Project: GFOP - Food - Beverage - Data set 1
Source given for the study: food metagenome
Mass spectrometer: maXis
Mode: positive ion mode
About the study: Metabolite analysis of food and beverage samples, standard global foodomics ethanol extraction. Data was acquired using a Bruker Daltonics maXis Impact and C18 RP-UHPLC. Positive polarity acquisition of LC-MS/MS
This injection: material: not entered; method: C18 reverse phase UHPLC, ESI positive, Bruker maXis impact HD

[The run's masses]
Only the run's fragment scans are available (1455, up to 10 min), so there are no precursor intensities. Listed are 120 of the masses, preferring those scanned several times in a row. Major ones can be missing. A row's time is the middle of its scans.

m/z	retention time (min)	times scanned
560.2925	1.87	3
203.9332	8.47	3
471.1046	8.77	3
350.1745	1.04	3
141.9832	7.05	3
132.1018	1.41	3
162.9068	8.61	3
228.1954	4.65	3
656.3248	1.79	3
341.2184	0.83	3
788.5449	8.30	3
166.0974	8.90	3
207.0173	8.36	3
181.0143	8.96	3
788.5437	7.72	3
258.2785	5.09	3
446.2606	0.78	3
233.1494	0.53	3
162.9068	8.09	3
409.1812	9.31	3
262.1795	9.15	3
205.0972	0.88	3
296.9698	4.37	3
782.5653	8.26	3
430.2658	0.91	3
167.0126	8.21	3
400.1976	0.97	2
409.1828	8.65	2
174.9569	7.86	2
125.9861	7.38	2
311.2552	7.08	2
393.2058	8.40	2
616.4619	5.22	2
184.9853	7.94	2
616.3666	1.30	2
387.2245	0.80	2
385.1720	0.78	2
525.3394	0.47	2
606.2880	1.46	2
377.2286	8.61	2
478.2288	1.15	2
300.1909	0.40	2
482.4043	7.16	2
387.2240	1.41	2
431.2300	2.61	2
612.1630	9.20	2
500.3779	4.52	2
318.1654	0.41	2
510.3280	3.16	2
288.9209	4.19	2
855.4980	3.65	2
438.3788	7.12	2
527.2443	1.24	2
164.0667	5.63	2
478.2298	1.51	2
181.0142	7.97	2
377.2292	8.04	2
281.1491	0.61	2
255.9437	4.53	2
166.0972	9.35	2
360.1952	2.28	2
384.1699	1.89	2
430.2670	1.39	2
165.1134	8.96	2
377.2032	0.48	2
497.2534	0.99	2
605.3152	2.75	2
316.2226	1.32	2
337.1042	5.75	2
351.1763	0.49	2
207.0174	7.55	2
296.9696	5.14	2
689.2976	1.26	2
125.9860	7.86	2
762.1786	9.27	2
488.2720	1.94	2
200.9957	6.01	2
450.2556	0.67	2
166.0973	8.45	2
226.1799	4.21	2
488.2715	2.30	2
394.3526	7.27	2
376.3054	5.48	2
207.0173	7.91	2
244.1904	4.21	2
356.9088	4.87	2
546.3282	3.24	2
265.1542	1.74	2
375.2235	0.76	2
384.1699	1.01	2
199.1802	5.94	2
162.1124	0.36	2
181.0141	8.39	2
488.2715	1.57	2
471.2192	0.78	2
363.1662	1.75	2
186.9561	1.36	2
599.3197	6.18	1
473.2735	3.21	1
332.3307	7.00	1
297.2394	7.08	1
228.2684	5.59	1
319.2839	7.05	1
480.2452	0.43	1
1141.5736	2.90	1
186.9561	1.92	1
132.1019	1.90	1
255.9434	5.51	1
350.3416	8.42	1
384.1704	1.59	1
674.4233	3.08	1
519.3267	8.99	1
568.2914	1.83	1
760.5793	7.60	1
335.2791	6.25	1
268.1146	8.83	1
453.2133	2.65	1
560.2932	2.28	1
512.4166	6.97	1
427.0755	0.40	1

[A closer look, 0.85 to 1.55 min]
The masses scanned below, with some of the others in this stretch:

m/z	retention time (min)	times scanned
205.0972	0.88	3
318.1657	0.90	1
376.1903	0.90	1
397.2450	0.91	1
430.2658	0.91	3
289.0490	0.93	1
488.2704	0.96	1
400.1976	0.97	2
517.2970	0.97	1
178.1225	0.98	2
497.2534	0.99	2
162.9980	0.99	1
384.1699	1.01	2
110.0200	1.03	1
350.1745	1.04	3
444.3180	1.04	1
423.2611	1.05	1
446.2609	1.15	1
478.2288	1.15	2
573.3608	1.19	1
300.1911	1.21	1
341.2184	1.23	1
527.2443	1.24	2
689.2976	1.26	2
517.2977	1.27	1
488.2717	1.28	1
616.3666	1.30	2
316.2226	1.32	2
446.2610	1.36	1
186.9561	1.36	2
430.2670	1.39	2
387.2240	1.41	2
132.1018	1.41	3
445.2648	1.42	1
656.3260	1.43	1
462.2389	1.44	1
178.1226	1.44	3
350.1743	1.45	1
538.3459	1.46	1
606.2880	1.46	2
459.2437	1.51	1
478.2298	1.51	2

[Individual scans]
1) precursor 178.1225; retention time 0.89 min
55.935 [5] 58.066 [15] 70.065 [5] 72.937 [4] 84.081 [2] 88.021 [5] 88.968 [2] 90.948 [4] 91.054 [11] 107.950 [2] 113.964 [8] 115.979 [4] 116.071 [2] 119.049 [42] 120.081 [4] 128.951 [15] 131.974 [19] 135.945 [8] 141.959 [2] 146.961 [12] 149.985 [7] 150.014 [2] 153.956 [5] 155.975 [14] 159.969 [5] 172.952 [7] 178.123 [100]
Composition C11H16NO+; not identified further.

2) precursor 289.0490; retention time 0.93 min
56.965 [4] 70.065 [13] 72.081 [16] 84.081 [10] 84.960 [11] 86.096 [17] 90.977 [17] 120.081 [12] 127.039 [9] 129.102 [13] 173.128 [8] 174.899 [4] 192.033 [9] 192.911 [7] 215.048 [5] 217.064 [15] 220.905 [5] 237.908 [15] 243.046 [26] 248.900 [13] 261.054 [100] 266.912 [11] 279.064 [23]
Losses from the precursor: CO to 261.054. Low-mass fragments fit 127.039 C6H7O3+, 120.081 C8H10N+, 86.096 C5H12N+, 84.081 C5H10N+, 72.081 C4H10N+, 70.065 C4H8N+. Commonly read as 86.096 (leucine or isoleucine immonium), though other structures fit. Candidate ion formulas, none certain: C10H13N2O6S+ 0.45.

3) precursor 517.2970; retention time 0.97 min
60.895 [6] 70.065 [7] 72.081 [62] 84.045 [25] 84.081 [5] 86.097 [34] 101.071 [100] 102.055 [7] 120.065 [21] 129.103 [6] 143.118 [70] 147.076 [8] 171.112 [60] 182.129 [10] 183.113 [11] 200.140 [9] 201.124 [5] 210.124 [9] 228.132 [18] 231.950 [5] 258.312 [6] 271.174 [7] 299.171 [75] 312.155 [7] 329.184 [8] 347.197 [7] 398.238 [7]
Low-mass fragments fit 147.076 C5H11N2O3+, 143.118 C7H15N2O+, 129.103 C6H13N2O+, 120.065 C4H10NO3+, 102.055 C4H8NO2+, 101.071 C4H9N2O+, 86.097 C5H12N+, 84.081 C5H10N+, 84.045 C4H6NO+, 72.081 C4H10N+, 70.065 C4H8N+. Commonly read as 86.097 (leucine or isoleucine immonium), 84.045 (glutamate or glutamine fragment), though other structures fit.

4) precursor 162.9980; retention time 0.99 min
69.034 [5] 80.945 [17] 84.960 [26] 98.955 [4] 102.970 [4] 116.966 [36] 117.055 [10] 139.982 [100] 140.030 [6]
Not annotated.

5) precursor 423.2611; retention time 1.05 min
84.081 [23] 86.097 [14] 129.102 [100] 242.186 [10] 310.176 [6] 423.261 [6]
[M+H]+ of C21H34N4O5; a weak lead is Lys-Leu-Tyr, CC(C)CC(NC(=O)C(N)CCCCN)C(=O)NC(Cc1ccc(O)cc1)C(=O)O or something close to it.
Annotated peaks:
- 84.081 = C5H10N+
- 86.097 = C5H12N+
- 129.102 = C6H13N2O+
- 242.186 = C12H24N3O2+
- 310.176 = C15H24N3O4+
- 423.261 = precursor
Candidates for C21H34N4O5 [M+H]+, with the chance of each:
- Lys-Leu-Tyr, CC(C)CC(NC(=O)C(N)CCCCN)C(=O)NC(Cc1ccc(O)cc1)C(=O)O 24%
- Lys-Ile-Tyr, CCC(C)C(NC(=O)C(N)CCCCN)C(=O)NC(Cc1ccc(O)cc1)C(=O)O 13%
- Leu-Lys-Tyr, CC(C)CC(N)C(=O)NC(CCCCN)C(=O)NC(Cc1ccc(O)cc1)C(=O)O 11%
- none of these 52%

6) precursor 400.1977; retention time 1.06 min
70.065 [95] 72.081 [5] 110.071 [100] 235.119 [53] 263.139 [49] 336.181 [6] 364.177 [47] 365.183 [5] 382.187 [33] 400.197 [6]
[M+H]+ of C20H25N5O4; probably NC(Cc1cnc[nH]1)C(=O)N1CCCC1C(=O)NC(Cc1ccccc1)C(=O)O or a near isomer. Class: Polypeptides.
Annotated peaks:
- 70.065 = C4H8N+
- 72.081 = C4H10N+
- 110.071 = C5H8N3+
- 235.119 = C11H15N4O2+
- 263.139 = C14H19N2O3+
- 336.181 = C19H22N5O+
- 364.177 = C20H22N5O2+
- 382.187 = C20H24N5O3+
- 400.197 = precursor

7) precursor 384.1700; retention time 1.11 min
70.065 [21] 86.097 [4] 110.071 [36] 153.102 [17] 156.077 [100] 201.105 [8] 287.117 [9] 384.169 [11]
[M+H]+ of C16H25N5O4S; a weak lead is CSCCC(NC(=O)C1CCCN1)C(=O)NC(Cc1cnc[nH]1)C(=O)O or something close to it.
Annotated peaks:
- 70.065 = C4H8N+
- 86.097 = C5H12N+
- 110.071 = C5H8N3+
- 153.102 = C8H13N2O+
- 156.077 = C6H10N3O2+
- 201.105 = C9H17N2OS+
- 287.117 = C11H19N4O3S+
- 384.169 = precursor
Candidates for C16H25N5O4S [M+H]+, with the chance of each:
- CSCCC(NC(=O)C1CCCN1)C(=O)NC(Cc1cnc[nH]1)C(=O)O 44%
- none of these 56%

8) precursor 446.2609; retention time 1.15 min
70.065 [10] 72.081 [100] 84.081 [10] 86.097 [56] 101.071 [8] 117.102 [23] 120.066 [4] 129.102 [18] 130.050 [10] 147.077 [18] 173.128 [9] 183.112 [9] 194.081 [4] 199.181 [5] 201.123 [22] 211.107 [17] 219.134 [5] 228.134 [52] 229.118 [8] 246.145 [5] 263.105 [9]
C19H36N5O7+; most likely C19H35N5O7 as [M+H]+. No structure assigned.
Annotated peaks:
- 70.065 = C4H8N+
- 72.081 = C4H10N+
- 84.081 = C5H10N+
- 86.097 = C5H12N+
- 101.071 = C4H9N2O+
- 117.102 = C5H13N2O+
- 120.066 = C4H10NO3+
- 129.102 = C6H13N2O+
- 130.050 = C5H8NO3+
- 147.077 = C5H11N2O3+
- 173.128 = C8H17N2O2+
- 183.112 = C9H15N2O2+
- 194.081 = C10H12NO3+
- 199.181 = C11H23N2O+
- 201.123 = C9H17N2O3+
- 211.107 = C10H15N2O3+
- 219.134 = C9H19N2O4+
- 228.134 = C10H18N3O3+
- 229.118 = C10H17N2O4+
- 246.145 = C10H20N3O4+
Candidates for C19H35N5O7 [M+H]+, with the chance of each:
- CC(C)CC(NC(=O)C(CO)NC(=O)C(CCC(N)=O)NC(=O)C(N)C(C)C)C(=O)O (in silico) 10%
- CCC(C)C(NC(=O)C(CO)NC(=O)C(CCC(N)=O)NC(=O)C(N)C(C)C)C(=O)O (in silico) 5%
- none of these 85%

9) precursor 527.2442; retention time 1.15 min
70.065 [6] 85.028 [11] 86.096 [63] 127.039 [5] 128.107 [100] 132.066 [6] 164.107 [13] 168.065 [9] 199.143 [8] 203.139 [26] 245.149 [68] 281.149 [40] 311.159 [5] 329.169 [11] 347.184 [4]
Losses from the precursor: C12H20O10 to 203.139. Low-mass fragments fit 164.107 C10H14NO+, 132.066 C5H10NO3+, 128.107 C7H14NO+, 127.039 C6H7O3+, 86.096 C5H12N+, 85.028 C4H5O2+, 70.065 C4H8N+. Commonly read as 86.096 (leucine or isoleucine immonium), though other structures fit.

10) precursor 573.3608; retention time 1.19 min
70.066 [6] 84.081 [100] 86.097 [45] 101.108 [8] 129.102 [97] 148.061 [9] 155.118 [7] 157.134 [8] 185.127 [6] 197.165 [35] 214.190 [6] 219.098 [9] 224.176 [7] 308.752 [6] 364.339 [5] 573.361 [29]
Best ion formula, uncertain: C26H49N6O8+. This spectrum alone may not be enough to confirm it.
Annotated peaks:
- 70.066 = C4H8N+
- 84.081 = C5H10N+
- 86.097 = C5H12N+
- 101.108 = C5H13N2+
- 129.102 = C6H13N2O+
- 148.061 = C5H10NO4+
- 155.118 = C8H15N2O+
- 157.134 = C8H17N2O+
- 197.165 = C11H21N2O+
- 224.176 = C12H22N3O+
- 573.361 = precursor
Candidates for C26H48N6O8 [M+H]+, with the chance of each:
- CCC(C)C(NC(=O)C(N)CC(C)C)C(=O)NC(C(=O)NC(C(=O)NC(CCC(N)=O)C(=O)O)C(C)O)C(C)C 16%
- none of these 84%

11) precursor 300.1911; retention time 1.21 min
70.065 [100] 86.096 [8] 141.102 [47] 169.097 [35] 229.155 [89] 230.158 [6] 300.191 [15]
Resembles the [M+H]+ spectrum of diprotin A (CCC(C)C(N)C(=O)N1CCCC1C(=O)NC(C(=O)O)C(C)CC, m/z 342.2387); the precursor differs by -C3H6. Ion C14H26N3O4+, neutral C14H25N3O4.
Annotated peaks:
- 70.065 = C4H8N+
- 86.096 = C5H12N+
- 141.102 = C7H13N2O+
- 169.097 = C8H13N2O2+
- 229.155 = C11H21N2O3+
- 300.191 = precursor

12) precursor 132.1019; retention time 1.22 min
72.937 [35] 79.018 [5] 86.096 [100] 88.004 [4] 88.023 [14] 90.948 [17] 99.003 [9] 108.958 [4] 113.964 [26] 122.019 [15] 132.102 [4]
[M+H]+ of C6H13NO2; a weak lead is Leucine, CC(C)CC(N)C(=O)O or something close to it.

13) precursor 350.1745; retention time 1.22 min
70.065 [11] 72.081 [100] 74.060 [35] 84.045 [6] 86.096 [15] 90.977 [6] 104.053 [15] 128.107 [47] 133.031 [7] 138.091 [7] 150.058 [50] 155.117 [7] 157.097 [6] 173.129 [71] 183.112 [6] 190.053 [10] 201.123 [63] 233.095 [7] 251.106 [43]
[M+H]+ of C14H27N3O5S; a weak lead is Val-Thr-Met, CSCCC(NC(=O)C(NC(=O)C(N)C(C)C)C(C)O)C(=O)O or something close to it.
Annotated peaks:
- 70.065 = C4H8N+
- 72.081 = C4H10N+
- 74.060 = C3H8NO+
- 84.045 = C4H6NO+
- 86.096 = C5H12N+
- 104.053 = C4H10NS+
- 128.107 = C7H14NO+
- 133.031 = C5H9O2S+
- 138.091 = C8H12NO+
- 150.058 = C5H12NO2S+
- 155.117 = C8H15N2O+
- 157.097 = C7H13N2O2+
- 173.129 = C8H17N2O2+
- 183.112 = C9H15N2O2+
- 190.053 = C7H12NO3S+
- 201.123 = C9H17N2O3+
- 233.095 = C9H17N2O3S+
- 251.106 = C9H19N2O4S+
Candidates for C14H27N3O5S [M+H]+, with the chance of each:
- Val-Thr-Met, CSCCC(NC(=O)C(NC(=O)C(N)C(C)C)C(C)O)C(=O)O 36%
- none of these 64%

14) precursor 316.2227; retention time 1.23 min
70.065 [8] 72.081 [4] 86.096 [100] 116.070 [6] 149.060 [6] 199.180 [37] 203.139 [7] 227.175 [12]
C15H30N3O4+; most likely C15H29N3O4 as [M+H]+. No structure assigned.
Annotated peaks:
- 70.065 = C4H8N+
- 72.081 = C4H10N+
- 86.096 = C5H12N+
- 116.070 = C5H10NO2+
- 149.060 = C9H9O2+
- 199.180 = C11H23N2O+
- 203.139 = C9H19N2O3+
- 227.175 = C12H23N2O2+

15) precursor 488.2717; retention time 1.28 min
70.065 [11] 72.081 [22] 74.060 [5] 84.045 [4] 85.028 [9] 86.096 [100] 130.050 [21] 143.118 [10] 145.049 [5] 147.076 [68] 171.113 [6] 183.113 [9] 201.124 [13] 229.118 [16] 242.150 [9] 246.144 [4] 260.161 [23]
C21H38N5O8+; most likely C21H37N5O8 as [M+H]+. No structure assigned.
Annotated peaks:
- 70.065 = C4H8N+
- 72.081 = C4H10N+
- 74.060 = C3H8NO+
- 84.045 = C4H6NO+
- 85.028 = C4H5O2+
- 86.096 = C5H12N+
- 130.050 = C5H8NO3+
- 143.118 = C7H15N2O+
- 145.049 = C6H9O4+
- 147.076 = C5H11N2O3+
- 171.113 = C8H15N2O2+
- 183.113 = C9H15N2O2+
- 201.124 = C9H17N2O3+
- 229.118 = C10H17N2O4+
- 242.150 = C11H20N3O3+
- 260.161 = C11H22N3O4+

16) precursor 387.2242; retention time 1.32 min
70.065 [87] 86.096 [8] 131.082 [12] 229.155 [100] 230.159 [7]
C17H31N4O6+; most likely C17H30N4O6 as [M+H]+. No structure assigned.
Annotated peaks:
- 70.065 = C4H8N+
- 86.096 = C5H12N+
- 131.082 = C5H11N2O2+
- 229.155 = C11H21N2O3+
Candidates for C17H30N4O6 [M+H]+, with the chance of each:
- CC(C)CC(NC(=O)C1CCCN1C(=O)C(C)NC(=O)C(N)CO)C(=O)O (in silico) 5%
- CCC(C)C(NC(=O)C1CCCN1C(=O)C(C)NC(=O)C(N)CO)C(=O)O (in silico) 5%
- none of these 90%

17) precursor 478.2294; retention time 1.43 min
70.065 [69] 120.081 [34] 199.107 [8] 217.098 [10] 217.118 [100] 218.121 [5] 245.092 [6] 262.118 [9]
Composition C22H32N5O7+; not identified further.
Annotated peaks:
- 70.065 = C4H8N+
- 120.081 = C8H10N+
- 199.107 = C9H15N2O3+
- 217.098 = C12H13N2O2+
- 217.118 = C9H17N2O4+
- 245.092 = C13H13N2O3+
- 262.118 = C13H16N3O3+

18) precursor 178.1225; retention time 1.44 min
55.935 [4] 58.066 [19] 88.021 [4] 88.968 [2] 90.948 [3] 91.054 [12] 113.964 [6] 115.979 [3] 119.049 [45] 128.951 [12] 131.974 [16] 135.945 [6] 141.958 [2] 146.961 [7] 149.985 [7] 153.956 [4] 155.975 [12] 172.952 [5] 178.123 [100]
Composition C11H16NO+; not identified further.
Annotated peaks:
- 58.066 = C3H8N+
- 91.054 = C7H7+
- 119.049 = C8H7O+
- 178.123 = precursor

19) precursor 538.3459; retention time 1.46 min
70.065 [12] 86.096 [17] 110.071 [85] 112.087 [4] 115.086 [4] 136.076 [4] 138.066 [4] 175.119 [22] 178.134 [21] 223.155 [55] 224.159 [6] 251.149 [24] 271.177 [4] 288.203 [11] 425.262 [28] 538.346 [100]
C24H44N9O5+; most likely C24H43N9O5 as [M+H]+. No structure assigned.
Annotated peaks:
- 70.065 = C4H8N+
- 86.096 = C5H12N+
- 110.071 = C5H8N3+
- 112.087 = C5H10N3+
- 115.086 = C5H11N2O+
- 136.076 = C8H10NO+
- 138.066 = C6H8N3O+
- 175.119 = C6H15N4O2+
- 178.134 = C10H16N3+
- 223.155 = C11H19N4O+
- 251.149 = C12H19N4O2+
- 271.177 = C12H23N4O3+
- 288.203 = C12H26N5O3+
- 425.262 = C18H33N8O4+
- 538.346 = precursor

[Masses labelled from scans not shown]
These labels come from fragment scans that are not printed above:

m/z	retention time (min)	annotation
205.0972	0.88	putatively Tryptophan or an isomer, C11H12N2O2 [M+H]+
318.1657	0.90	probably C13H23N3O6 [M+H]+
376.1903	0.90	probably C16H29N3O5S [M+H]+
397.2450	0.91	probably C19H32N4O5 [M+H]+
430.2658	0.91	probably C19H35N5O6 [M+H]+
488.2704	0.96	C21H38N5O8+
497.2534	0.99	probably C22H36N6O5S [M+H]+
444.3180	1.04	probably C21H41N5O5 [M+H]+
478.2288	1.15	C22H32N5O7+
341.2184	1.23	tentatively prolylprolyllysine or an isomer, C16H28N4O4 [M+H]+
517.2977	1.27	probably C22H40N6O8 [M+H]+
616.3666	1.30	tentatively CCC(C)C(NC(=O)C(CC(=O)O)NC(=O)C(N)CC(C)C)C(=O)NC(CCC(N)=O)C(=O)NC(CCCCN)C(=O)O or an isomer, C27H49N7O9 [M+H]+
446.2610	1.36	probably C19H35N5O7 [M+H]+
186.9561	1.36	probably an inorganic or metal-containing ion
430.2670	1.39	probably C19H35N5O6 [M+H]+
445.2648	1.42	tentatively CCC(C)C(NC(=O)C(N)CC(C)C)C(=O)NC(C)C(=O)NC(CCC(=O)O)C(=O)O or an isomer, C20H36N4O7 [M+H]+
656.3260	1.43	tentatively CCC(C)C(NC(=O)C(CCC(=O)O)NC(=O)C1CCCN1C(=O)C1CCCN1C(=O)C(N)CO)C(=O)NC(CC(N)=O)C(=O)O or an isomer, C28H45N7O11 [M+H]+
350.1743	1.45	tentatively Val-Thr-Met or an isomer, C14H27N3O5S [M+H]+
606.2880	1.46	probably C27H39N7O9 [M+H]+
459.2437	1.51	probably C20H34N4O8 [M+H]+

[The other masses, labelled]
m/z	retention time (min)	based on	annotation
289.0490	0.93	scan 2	unassigned
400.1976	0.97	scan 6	likely NC(Cc1cnc[nH]1)C(=O)N1CCCC1C(=O)NC(Cc1ccccc1)C(=O)O or an isomer, C20H25N5O4 [M+H]+
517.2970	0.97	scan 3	unassigned
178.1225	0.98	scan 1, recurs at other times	probably C11H16NO+ (perhaps background, or a peak's tail)
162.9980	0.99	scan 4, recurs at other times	unassigned (perhaps background, or a peak's tail)
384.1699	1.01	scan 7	tentatively CSCCC(NC(=O)C1CCCN1)C(=O)NC(Cc1cnc[nH]1)C(=O)O or an isomer, C16H25N5O4S [M+H]+
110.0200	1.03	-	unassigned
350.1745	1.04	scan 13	tentatively Val-Thr-Met or an isomer, C14H27N3O5S [M+H]+
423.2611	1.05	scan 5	tentatively Lys-Leu-Tyr or an isomer, C21H34N4O5 [M+H]+
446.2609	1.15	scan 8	probably C19H35N5O7 [M+H]+
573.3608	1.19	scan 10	tentatively C26H49N6O8+
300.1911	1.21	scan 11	probably C14H25N3O4 [M+H]+
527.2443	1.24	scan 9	unassigned
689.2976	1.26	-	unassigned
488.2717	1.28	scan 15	probably C21H37N5O8 [M+H]+
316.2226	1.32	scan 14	probably C15H29N3O4 [M+H]+
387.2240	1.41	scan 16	probably C17H30N4O6 [M+H]+
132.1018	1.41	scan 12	tentatively Leucine or an isomer, C6H13NO2 [M+H]+
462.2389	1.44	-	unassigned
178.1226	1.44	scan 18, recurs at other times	C11H16NO+ (perhaps background, or a peak's tail)
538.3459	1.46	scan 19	probably C24H43N9O5 [M+H]+
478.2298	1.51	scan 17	C22H32N5O7+